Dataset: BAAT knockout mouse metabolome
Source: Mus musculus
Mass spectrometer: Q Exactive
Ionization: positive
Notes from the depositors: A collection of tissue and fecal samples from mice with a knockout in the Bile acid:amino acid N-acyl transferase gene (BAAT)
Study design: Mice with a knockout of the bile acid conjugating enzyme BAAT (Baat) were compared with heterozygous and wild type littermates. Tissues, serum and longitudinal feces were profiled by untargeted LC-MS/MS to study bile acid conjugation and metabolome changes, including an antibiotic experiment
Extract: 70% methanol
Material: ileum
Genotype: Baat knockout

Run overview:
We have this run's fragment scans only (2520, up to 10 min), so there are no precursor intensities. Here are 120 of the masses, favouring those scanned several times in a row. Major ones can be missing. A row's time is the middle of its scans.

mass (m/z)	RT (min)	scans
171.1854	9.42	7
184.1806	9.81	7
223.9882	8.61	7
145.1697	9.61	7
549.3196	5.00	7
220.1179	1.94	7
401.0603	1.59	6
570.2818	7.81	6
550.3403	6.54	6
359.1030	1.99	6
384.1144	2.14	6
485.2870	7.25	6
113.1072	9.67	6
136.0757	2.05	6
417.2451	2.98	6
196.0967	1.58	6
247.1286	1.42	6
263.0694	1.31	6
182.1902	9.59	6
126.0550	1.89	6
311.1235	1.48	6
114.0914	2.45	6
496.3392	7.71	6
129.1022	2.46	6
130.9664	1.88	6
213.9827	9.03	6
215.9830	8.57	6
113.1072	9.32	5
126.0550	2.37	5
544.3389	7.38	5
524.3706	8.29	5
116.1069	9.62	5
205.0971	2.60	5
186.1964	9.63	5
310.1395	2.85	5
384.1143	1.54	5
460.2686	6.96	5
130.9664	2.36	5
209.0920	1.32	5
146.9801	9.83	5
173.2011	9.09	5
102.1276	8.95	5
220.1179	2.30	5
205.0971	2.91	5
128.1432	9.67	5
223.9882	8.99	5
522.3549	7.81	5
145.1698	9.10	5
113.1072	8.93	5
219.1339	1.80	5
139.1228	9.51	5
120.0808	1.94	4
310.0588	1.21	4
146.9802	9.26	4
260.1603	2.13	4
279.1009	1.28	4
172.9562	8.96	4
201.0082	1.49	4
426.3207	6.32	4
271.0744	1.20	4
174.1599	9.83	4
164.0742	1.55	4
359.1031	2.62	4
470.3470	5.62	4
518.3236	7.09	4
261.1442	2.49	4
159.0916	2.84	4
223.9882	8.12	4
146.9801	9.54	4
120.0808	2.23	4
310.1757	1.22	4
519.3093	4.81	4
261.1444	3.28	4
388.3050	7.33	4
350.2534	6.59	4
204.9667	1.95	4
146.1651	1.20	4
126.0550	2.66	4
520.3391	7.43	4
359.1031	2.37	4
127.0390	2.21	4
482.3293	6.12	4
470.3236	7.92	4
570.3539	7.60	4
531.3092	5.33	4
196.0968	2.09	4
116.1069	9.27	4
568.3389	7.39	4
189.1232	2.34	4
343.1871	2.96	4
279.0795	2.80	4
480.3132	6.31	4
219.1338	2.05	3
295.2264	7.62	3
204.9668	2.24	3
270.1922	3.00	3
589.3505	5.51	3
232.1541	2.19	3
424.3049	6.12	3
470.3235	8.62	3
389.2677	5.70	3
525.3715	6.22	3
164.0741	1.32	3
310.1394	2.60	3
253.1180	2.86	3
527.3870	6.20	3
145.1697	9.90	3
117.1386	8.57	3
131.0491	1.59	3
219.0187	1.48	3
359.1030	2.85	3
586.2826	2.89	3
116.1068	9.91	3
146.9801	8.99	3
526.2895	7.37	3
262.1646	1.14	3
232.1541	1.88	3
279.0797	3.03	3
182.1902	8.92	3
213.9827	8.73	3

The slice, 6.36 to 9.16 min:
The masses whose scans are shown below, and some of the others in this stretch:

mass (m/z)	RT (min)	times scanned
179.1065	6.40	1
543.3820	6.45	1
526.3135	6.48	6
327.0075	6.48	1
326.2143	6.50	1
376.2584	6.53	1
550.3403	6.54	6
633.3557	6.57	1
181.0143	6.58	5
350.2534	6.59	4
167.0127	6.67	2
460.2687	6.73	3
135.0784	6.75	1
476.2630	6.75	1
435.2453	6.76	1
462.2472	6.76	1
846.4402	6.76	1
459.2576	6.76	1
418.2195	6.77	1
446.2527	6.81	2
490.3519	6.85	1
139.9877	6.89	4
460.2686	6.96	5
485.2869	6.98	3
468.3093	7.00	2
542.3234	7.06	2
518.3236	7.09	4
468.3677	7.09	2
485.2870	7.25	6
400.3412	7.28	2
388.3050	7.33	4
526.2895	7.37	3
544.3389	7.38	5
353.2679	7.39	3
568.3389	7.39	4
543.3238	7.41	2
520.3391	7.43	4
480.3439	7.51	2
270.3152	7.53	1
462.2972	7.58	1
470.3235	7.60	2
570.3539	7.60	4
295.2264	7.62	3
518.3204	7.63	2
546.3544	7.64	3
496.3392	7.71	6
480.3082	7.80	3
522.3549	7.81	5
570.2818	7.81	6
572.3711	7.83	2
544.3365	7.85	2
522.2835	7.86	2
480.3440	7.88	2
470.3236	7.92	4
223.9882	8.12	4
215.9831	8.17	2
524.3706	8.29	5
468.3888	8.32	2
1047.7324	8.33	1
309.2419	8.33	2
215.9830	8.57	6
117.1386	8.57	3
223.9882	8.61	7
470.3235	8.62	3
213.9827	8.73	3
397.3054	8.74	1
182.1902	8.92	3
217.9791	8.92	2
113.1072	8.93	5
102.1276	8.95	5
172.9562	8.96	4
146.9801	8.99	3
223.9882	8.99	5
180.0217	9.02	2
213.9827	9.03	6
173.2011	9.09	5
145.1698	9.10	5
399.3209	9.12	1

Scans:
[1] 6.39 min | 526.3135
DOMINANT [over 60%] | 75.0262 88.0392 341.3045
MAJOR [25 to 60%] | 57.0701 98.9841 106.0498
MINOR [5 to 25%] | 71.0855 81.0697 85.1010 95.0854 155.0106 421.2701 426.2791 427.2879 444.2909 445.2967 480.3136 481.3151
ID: Tentatively the lipid LPS 18:0 (C24H48NO9P, [M+H]+). (p = 0.58).
Annotated peaks:
  m/z 57.0701 C4H9+
  m/z 71.0855 C5H11+
  m/z 81.0697 C6H9+
  m/z 85.1010 C6H13+
  m/z 88.0392 C3H6NO2+
  m/z 95.0854 C7H11+
  m/z 98.9841 H4O4P+
  m/z 106.0498 C3H8NO3+
  m/z 155.0106 C3H8O5P+
  m/z 341.3045 C21H41O3+
  m/z 421.2701 C21H42O6P+

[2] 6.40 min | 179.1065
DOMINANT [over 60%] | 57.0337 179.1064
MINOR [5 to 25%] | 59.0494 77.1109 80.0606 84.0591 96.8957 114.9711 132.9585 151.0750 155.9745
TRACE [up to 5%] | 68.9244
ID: Ion C11H15O2+, likely [M+H]+ of C11H14O2; structure open. A better scan would help confirm this. (p = 0.90).
Candidates for C11H14O2 [M+H]+, with the chance of each:
  17% 1-(4-ethoxyphenyl)propan-1-one, CCOc1ccc(C(=O)CC)cc1
  4% 5-phenylvaleric acid, O=C(O)CCCCc1ccccc1
  79% none of these
Annotated peaks:
  m/z 57.0337 C3H5O+
  m/z 59.0494 C3H7O+
  m/z 151.0750 C9H11O2+ (loss of C2H4)
  m/z 179.1064 C11H15O2+ precursor

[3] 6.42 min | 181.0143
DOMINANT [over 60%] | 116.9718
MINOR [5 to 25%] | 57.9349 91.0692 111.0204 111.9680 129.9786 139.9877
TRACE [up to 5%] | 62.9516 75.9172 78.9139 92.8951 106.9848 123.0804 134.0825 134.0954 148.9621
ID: Likely inorganic or metal-containing ion. (p = 0.80)

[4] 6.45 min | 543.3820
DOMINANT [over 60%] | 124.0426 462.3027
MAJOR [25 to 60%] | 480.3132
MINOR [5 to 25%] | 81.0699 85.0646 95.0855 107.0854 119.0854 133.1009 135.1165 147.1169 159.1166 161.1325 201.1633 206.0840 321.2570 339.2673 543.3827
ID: Best ion formula, uncertain: C29H55N2O5S+. The call may need more than this one scan. (p = 0.60).
Annotated peaks:
  m/z 81.0699 C6H9+
  m/z 85.0646 C5H9O+
  m/z 95.0855 C7H11+
  m/z 107.0854 C8H11+
  m/z 119.0854 C9H11+
  m/z 124.0426 C3H10NO2S+
  m/z 133.1009 C10H13+
  m/z 135.1165 C10H15+
  m/z 147.1169 C11H15+
  m/z 159.1166 C12H15+
  m/z 161.1325 C12H17+
  m/z 201.1633 C15H21+
  m/z 206.0840 C8H16NO3S+
  m/z 321.2570 C16H37N2O2S+
  m/z 462.3027 C27H44NO3S+
  m/z 480.3132 C27H46NO4S+
  m/z 543.3827 C29H55N2O5S+ precursor

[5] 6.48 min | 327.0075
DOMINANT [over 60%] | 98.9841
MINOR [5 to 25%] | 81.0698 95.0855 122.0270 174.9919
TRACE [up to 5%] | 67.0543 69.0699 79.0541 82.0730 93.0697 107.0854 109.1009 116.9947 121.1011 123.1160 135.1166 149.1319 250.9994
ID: Best ion formula, uncertain: C9H19Cl3O4P+. (p = 0.82). Class: Organic phosphoric acids and derivatives.
Annotated peaks:
  m/z 81.0698 C6H9+
  m/z 95.0855 C7H11+

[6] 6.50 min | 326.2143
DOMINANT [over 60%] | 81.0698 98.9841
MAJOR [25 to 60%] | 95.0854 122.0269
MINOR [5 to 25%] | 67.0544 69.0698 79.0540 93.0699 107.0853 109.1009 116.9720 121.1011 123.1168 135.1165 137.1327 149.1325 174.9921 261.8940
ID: [M+H]+ of C18H31NO2S; best candidate, uncertain: S-farnesylcysteine, CC(C)=CCCC(C)=CCCC(C)=CCSCC(N)C(=O)O. (p = 0.69). Class: Prenol lipids.
Candidates for C18H31NO2S [M+H]+, with the chance of each:
  69% S-farnesylcysteine, CC(C)=CCCC(C)=CCCC(C)=CCSCC(N)C(=O)O
  8% CC(C)=CCCC(C)=CCCC(C)=CCNC(CS)C(=O)O
  23% none of these
Annotated peaks:
  m/z 67.0544 C5H7+
  m/z 69.0698 C5H9+
  m/z 79.0540 C6H7+
  m/z 81.0698 C6H9+
  m/z 93.0699 C7H9+
  m/z 95.0854 C7H11+
  m/z 107.0853 C8H11+
  m/z 109.1009 C8H13+
  m/z 121.1011 C9H13+
  m/z 122.0269 C3H8NO2S+
  m/z 123.1168 C9H15+
  m/z 135.1165 C10H15+
  m/z 137.1327 C10H17+
  m/z 149.1325 C11H17+

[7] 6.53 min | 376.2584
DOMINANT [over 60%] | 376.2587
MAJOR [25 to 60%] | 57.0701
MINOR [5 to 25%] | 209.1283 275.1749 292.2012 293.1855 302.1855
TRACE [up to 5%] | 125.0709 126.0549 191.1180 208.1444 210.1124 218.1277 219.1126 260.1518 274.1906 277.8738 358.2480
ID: [M+H]+ of C21H33N3O3, probably CC(C)(C)C(=O)Nc1cc(NC(=O)C(C)(C)C)cc(NC(=O)C(C)(C)C)c1. (p = 0.75). Class: Benzene and substituted derivatives.
Candidates for C21H33N3O3 [M+H]+, with the chance of each:
  75% CC(C)(C)C(=O)Nc1cc(NC(=O)C(C)(C)C)cc(NC(=O)C(C)(C)C)c1
  25% none of these
Annotated peaks:
  m/z 57.0701 C4H9+
  m/z 125.0709 C6H9N2O+
  m/z 126.0549 C6H8NO2+
  m/z 209.1283 C11H17N2O2+
  m/z 218.1277 C12H16N3O+
  m/z 219.1126 C12H15N2O2+
  m/z 275.1749 C16H23N2O2+
  m/z 292.2012 C16H26N3O2+ (loss of C5H8O)
  m/z 293.1855 C16H25N2O3+ (loss of C5H9N)
  m/z 302.1855 C17H24N3O2+ (loss of C4H10O)
  m/z 376.2587 C21H34N3O3+ precursor

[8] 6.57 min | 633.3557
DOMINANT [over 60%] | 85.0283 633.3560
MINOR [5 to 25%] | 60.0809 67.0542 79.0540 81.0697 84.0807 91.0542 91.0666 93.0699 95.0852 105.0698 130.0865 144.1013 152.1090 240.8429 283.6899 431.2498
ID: By mass alone: 130.0865 C6H12NO2+, 105.0698 C8H9+, 95.0852 C7H11+, 93.0699 C7H9+, 91.0542 C7H7+, 85.0283 C4H5O2+, 84.0807 C5H10N+, 81.0697 C6H9+, 79.0540 C6H7+, 67.0542 C5H7+, 60.0809 C3H10N+. Often a marker: 91.0542 (benzyl or tropylium), 85.0283 (the acylcarnitine marker); isomers are possible.

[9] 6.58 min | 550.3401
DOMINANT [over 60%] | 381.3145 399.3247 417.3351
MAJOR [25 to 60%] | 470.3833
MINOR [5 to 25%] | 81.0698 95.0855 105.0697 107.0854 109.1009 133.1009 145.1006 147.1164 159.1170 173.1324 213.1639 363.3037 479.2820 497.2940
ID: The ion is C27H52NO8S+.

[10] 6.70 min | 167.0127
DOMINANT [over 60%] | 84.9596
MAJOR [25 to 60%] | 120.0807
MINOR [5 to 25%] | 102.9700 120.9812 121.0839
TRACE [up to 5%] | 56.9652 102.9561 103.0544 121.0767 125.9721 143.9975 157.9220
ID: Reads as calcium adduct ion (CaC5H7N2O2+). (p = 0.86)

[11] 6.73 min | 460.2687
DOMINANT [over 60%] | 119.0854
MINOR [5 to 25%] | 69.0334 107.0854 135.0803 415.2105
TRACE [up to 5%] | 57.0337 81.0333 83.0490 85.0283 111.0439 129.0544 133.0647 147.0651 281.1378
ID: Best ion formula, uncertain: C26H38NO6+. A better scan would help confirm this. (p = 0.70).
Annotated peaks:
  m/z 69.0334 C4H5O+
  m/z 107.0854 C8H11+
  m/z 119.0854 C9H11+
  m/z 135.0803 C9H11O+
  m/z 415.2105 C24H31O6+ (loss of C2H7N)

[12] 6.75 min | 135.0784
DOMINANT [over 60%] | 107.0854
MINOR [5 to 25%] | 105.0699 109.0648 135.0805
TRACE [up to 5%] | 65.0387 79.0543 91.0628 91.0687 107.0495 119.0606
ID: Ion C9H11O+, likely [M+H]+ of C9H10O; structure open. (p = 0.87).
Candidates for C9H10O [M+H]+, with the chance of each:
  28% Cinnamic alcohol, OCC=Cc1ccccc1
  11% 2,4-Dimethylbenzaldehyde, Cc1ccc(C=O)c(C)c1
  3% 2-but-1-en-3-yn-2-ylpent-2-enal, C#CC(=C)C(C=O)=CCC
  58% none of these
Annotated peaks:
  m/z 105.0699 C8H9+ (loss of CH2O)
  m/z 107.0854 C8H11+ (loss of CO)
  m/z 109.0648 C7H9O+ (loss of C2H2)
  m/z 135.0805 C9H11O+ precursor

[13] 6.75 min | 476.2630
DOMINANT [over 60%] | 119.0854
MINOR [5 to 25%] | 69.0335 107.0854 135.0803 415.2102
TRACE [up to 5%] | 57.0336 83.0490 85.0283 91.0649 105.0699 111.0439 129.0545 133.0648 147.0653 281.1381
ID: Ranked ion formulas (unconfirmed): C26H38NO7+ 0.75. If C26H38NO7+: peaks explained: 415.2102 C24H31O6+, 281.1381 C15H21O5+, 135.0803 C9H11O+, 119.0854 C9H11+, 107.0854 C8H11+, 69.0335 C4H5O+.

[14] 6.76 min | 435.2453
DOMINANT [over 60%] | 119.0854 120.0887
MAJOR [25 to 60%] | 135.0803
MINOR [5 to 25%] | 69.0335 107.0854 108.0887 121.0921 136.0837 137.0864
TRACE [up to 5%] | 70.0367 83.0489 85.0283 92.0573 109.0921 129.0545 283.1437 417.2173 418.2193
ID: By mass alone: 135.0803 C9H11O+, 119.0854 C9H11+, 107.0854 C8H11+, 69.0335 C4H5O+.

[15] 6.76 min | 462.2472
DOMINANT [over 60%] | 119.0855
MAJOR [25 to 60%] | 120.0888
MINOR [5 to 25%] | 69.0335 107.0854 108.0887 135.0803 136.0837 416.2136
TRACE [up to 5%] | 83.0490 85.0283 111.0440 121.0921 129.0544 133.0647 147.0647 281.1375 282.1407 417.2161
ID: By mass alone: 135.0803 C9H11O+, 119.0855 C9H11+, 107.0854 C8H11+, 69.0335 C4H5O+.

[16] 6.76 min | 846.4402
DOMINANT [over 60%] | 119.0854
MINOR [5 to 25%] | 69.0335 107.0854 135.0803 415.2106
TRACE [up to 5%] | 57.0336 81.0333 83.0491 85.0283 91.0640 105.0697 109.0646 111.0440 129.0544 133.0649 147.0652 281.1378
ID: Best ion formula, uncertain: C48H64NO12+. This ion alone may not settle the call. (p = 0.61).
Annotated peaks:
  m/z 69.0335 C4H5O+
  m/z 107.0854 C8H11+
  m/z 119.0854 C9H11+
  m/z 135.0803 C9H11O+
  m/z 281.1378 C15H21O5+
  m/z 415.2106 C24H31O6+

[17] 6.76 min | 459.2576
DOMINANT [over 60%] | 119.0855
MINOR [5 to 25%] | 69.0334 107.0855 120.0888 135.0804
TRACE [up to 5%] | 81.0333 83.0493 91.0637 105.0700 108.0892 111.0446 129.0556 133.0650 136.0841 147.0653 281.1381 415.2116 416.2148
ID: By mass alone: 135.0804 C9H11O+, 119.0855 C9H11+, 107.0855 C8H11+, 69.0334 C4H5O+.

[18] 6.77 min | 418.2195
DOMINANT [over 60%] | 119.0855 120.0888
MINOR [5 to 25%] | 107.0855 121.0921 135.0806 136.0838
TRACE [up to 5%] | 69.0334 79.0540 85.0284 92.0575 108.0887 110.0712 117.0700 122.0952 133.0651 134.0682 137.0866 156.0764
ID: By mass alone: 135.0806 C9H11O+, 119.0855 C9H11+, 107.0855 C8H11+.

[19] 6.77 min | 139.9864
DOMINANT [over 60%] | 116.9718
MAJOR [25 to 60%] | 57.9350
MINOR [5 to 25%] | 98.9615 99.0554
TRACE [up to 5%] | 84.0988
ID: Likely inorganic or metal-containing ion. (p = 0.80)

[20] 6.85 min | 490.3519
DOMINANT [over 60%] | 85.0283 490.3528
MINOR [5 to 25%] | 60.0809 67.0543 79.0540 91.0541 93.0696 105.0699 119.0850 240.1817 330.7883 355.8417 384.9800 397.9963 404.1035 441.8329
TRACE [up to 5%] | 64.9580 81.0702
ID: Tentatively the lipid CAR 22:5;O (C29H47NO5, [M+H]+). (p = 0.80).
Annotated peaks:
  m/z 60.0809 C3H10N+
  m/z 67.0543 C5H7+
  m/z 79.0540 C6H7+
  m/z 81.0702 C6H9+
  m/z 85.0283 C4H5O2+
  m/z 91.0541 C7H7+
  m/z 93.0696 C7H9+
  m/z 105.0699 C8H9+
  m/z 119.0850 C9H11+
  m/z 490.3528 C29H48NO5+ precursor

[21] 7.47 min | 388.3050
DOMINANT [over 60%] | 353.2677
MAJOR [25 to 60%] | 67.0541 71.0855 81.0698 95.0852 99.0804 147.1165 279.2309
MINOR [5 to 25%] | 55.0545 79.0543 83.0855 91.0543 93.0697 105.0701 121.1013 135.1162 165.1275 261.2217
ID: Ion C21H42NO5+, likely [M+NH4]+ of C21H38O5; structure open. (p = 0.99).
Annotated peaks:
  m/z 55.0545 C4H7+
  m/z 67.0541 C5H7+
  m/z 71.0855 C5H11+
  m/z 79.0543 C6H7+
  m/z 81.0698 C6H9+
  m/z 83.0855 C6H11+
  m/z 91.0543 C7H7+
  m/z 93.0697 C7H9+
  m/z 95.0852 C7H11+
  m/z 99.0804 C6H11O+
  m/z 105.0701 C8H9+
  m/z 121.1013 C9H13+
  m/z 135.1162 C10H15+
  m/z 147.1165 C11H15+
  m/z 165.1275 C11H17O+
  m/z 261.2217 C18H29O+
  m/z 279.2309 C18H31O2+
  m/z 353.2677 C21H37O4+ (loss of H2O + NH3)

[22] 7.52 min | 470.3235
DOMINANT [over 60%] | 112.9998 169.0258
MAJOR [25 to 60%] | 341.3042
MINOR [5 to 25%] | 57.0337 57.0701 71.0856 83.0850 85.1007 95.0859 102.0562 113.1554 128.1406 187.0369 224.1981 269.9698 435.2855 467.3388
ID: Tentatively CCCCCCCCCCCCCCCCCC(=O)OCC(O)COP(=O)(O)OC or a related isomer (C22H45O7P, [M+NH4]+). (p = 0.54). Class: Glycerophospholipids.
Annotated peaks:
  m/z 57.0337 C3H5O+
  m/z 57.0701 C4H9+
  m/z 71.0856 C5H11+
  m/z 83.0850 C6H11+
  m/z 85.1007 C6H13+
  m/z 95.0859 C7H11+
  m/z 112.9998 CH6O4P+
  m/z 169.0258 C4H10O5P+
  m/z 187.0369 C4H12O6P+
  m/z 341.3042 C21H41O3+
  m/z 435.2855 C22H44O6P+ (loss of H2O + NH3)

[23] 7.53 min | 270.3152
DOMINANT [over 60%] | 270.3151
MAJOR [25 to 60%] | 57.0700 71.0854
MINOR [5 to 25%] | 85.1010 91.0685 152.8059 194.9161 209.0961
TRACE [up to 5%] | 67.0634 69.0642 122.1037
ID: The ion is C18H40N+. A better scan would help confirm this. (p = 0.98).
Annotated peaks:
  m/z 57.0700 C4H9+
  m/z 71.0854 C5H11+
  m/z 85.1010 C6H13+
  m/z 270.3151 C18H40N+ precursor

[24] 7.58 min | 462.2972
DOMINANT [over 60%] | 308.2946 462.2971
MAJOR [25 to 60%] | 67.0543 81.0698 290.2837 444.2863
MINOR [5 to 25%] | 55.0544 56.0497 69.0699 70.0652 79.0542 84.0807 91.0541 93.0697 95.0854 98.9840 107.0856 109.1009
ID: Probably LPE O-18:3, C23H44NO6P, as [M+H]+. (p = 0.84).
Annotated peaks:
  m/z 55.0544 C4H7+
  m/z 56.0497 C3H6N+
  m/z 67.0543 C5H7+
  m/z 69.0699 C5H9+
  m/z 70.0652 C4H8N+
  m/z 79.0542 C6H7+
  m/z 81.0698 C6H9+
  m/z 84.0807 C5H10N+
  m/z 91.0541 C7H7+
  m/z 93.0697 C7H9+
  m/z 95.0854 C7H11+
  m/z 98.9840 H4O4P+
  m/z 107.0856 C8H11+
  m/z 109.1009 C8H13+
  m/z 290.2837 C20H36N+
  m/z 308.2946 C20H38NO+
  m/z 444.2863 C23H43NO5P+ (loss of H2O)
  m/z 462.2971 C23H45NO6P+ precursor

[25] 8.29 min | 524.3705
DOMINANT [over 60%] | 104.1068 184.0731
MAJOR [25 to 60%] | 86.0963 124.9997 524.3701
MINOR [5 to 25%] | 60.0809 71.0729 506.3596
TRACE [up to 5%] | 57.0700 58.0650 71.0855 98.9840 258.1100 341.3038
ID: lysophosphatidylcholine; LPC 18:0; C26H54NO7P; [M+H]+.
Annotated peaks:
  m/z 60.0809 C3H10N+
  m/z 86.0963 C5H12N+
  m/z 104.1068 C5H14NO+
  m/z 124.9997 C2H6O4P+
  m/z 184.0731 C5H15NO4P+
  m/z 506.3596 C26H53NO6P+ (loss of H2O)
  m/z 524.3701 C26H55NO7P+ precursor

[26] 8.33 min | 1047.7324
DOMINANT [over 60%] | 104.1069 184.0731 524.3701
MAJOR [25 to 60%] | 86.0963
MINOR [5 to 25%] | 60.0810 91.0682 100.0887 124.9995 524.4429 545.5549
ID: Comes out with scan 25, and together they fit one molecule, C26H54NO7P, as [M+H]+ there and [2M+H]+ here. So this ion is probably C52H109N2O14P2+.
Annotated peaks:
  m/z 60.0810 C3H10N+
  m/z 86.0963 C5H12N+
  m/z 104.1069 C5H14NO+
  m/z 124.9995 C2H6O4P+
  m/z 184.0731 C5H15NO4P+

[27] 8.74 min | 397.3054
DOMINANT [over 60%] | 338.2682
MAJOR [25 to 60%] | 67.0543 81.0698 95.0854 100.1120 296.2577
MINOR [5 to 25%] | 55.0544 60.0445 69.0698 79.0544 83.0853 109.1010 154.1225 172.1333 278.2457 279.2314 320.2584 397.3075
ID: Best ion formula, uncertain: C22H41N2O4+. (p = 0.80).
Annotated peaks:
  m/z 55.0544 C4H7+
  m/z 60.0445 C2H6NO+
  m/z 67.0543 C5H7+
  m/z 69.0698 C5H9+
  m/z 79.0544 C6H7+
  m/z 81.0698 C6H9+
  m/z 83.0853 C6H11+
  m/z 95.0854 C7H11+
  m/z 100.1120 C6H14N+
  m/z 109.1010 C8H13+
  m/z 154.1225 C9H16NO+
  m/z 172.1333 C9H18NO2+
  m/z 279.2314 C18H31O2+
  m/z 296.2577 C18H34NO2+
  m/z 320.2584 C20H34NO2+ (loss of C2H7NO2)
  m/z 338.2682 C20H36NO3+ (loss of C2H5NO)
  m/z 397.3075 C22H41N2O4+ precursor

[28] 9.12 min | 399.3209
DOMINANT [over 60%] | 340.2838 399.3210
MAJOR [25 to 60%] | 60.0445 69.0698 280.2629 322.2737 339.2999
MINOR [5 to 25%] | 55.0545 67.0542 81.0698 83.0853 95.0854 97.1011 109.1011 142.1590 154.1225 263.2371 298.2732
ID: Best ion formula, uncertain: C22H43N2O4+. (p = 0.54).
Annotated peaks:
  m/z 55.0545 C4H7+
  m/z 60.0445 C2H6NO+
  m/z 67.0542 C5H7+
  m/z 69.0698 C5H9+
  m/z 81.0698 C6H9+
  m/z 83.0853 C6H11+
  m/z 95.0854 C7H11+
  m/z 97.1011 C7H13+
  m/z 109.1011 C8H13+
  m/z 142.1590 C9H20N+
  m/z 154.1225 C9H16NO+
  m/z 263.2371 C18H31O+
  m/z 280.2629 C18H34NO+
  m/z 298.2732 C18H36NO2+
  m/z 322.2737 C20H36NO2+ (loss of C2H7NO2)
  m/z 339.2999 C20H39N2O2+ (loss of C2H4O2)
  m/z 340.2838 C20H38NO3+ (loss of C2H5NO)
  m/z 399.3210 C22H43N2O4+ precursor

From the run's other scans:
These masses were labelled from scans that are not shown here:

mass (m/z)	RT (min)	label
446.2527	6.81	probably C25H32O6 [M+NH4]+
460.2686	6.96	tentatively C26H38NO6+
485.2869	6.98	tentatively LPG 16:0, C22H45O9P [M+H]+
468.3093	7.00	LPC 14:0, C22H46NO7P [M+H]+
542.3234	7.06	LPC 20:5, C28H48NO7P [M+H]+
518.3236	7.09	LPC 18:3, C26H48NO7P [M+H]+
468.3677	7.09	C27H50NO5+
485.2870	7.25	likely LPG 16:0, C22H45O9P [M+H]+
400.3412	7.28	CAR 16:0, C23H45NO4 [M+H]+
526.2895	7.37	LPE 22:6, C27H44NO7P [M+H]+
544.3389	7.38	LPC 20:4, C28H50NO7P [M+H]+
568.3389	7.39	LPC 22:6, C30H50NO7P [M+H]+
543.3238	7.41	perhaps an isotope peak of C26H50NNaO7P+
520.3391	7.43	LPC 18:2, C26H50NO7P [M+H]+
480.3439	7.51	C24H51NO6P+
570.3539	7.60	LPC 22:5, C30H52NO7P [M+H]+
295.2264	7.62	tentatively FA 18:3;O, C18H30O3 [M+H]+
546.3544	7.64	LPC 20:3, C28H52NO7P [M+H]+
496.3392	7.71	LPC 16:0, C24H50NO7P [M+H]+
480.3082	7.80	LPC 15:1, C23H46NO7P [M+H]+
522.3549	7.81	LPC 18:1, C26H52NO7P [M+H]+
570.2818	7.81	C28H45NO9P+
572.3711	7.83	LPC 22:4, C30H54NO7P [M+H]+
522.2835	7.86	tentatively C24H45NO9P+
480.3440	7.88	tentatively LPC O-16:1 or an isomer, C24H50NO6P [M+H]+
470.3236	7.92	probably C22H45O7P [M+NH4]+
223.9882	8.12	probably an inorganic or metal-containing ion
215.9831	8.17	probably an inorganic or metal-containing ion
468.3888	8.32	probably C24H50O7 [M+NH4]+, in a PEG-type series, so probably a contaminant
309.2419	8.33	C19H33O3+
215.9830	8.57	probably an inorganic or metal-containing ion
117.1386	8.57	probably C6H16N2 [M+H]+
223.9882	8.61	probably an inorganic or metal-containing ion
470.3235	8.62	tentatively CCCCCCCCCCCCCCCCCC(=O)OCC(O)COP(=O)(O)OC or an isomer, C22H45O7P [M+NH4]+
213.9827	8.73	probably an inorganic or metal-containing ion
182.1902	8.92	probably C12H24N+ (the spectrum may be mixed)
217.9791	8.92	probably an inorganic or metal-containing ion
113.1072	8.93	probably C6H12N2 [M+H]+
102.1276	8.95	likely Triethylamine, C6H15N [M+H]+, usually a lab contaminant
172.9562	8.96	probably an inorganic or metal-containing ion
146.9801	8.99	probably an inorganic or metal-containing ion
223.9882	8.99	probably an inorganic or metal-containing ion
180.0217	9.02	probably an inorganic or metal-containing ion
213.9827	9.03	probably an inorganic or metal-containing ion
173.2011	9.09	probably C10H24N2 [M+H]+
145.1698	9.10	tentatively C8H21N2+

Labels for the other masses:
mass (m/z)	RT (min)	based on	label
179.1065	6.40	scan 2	probably C11H14O2 [M+H]+
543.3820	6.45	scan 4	tentatively C29H55N2O5S+
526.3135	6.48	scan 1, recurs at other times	tentatively LPS 18:0, C24H48NO9P [M+H]+ (perhaps background, or a peak's tail)
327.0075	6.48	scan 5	tentatively C9H19Cl3O4P+
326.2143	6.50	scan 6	tentatively S-farnesylcysteine, C18H31NO2S [M+H]+
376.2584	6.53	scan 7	likely CC(C)(C)C(=O)Nc1cc(NC(=O)C(C)(C)C)cc(NC(=O)C(C)(C)C)c1, C21H33N3O3 [M+H]+, usually a lab contaminant
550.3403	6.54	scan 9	probably C27H52NO8S+
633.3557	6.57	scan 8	not assigned
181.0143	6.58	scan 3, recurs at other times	probably an inorganic or metal-containing ion (perhaps background, or a peak's tail)
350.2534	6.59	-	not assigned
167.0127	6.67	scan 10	probably a calcium adduct ion
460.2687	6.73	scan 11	tentatively C26H38NO6+
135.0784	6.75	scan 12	probably C9H10O [M+H]+
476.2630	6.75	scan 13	not assigned
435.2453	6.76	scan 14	not assigned
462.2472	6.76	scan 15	not assigned
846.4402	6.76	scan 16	tentatively C48H64NO12+
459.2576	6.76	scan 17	not assigned
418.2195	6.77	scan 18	not assigned
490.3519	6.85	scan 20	tentatively CAR 22:5;O, C29H47NO5 [M+H]+
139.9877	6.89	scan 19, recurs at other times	probably an inorganic or metal-containing ion (perhaps background, or a peak's tail)
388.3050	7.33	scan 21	probably C21H38O5 [M+NH4]+
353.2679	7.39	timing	probably [M+H-H2O]+ of the molecule that gives 388.3050 (C21H38O5)
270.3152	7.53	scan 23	probably C18H40N+
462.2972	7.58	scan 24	likely LPE O-18:3, C23H44NO6P [M+H]+
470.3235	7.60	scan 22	tentatively CCCCCCCCCCCCCCCCCC(=O)OCC(O)COP(=O)(O)OC or an isomer, C22H45O7P [M+NH4]+
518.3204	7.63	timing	probably [M+Na]+ of the molecule that gives 496.3392 (LPC 16:0)
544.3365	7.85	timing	probably [M+Na]+ of the molecule that gives 522.3549 (LPC 18:1)
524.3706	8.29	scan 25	LPC 18:0, C26H54NO7P [M+H]+
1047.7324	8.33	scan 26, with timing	probably [2M+H]+ of the molecule that gives 524.3706 (LPC 18:0)
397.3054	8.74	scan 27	tentatively C22H41N2O4+
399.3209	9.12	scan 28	tentatively C22H43N2O4+

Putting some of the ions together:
- At 7.33 min, 2 masses probably come from one molecule, C21H38O5: 388.3050 [M+NH4]+ and 353.2679 [M+H-H2O]+.
- At 7.71 min, 2 masses probably come from one molecule, LPC 16:0 (C24H50NO7P): 496.3392 [M+H]+ and 518.3204 [M+Na]+.
- At 7.81 min, 2 masses probably come from one molecule, LPC 18:1 (C26H52NO7P): 522.3549 [M+H]+ and 544.3365 [M+Na]+.
- At 8.29 min, 2 masses probably come from one molecule, LPC 18:0 (C26H54NO7P): 524.3706 [M+H]+ and 1047.7324 [2M+H]+.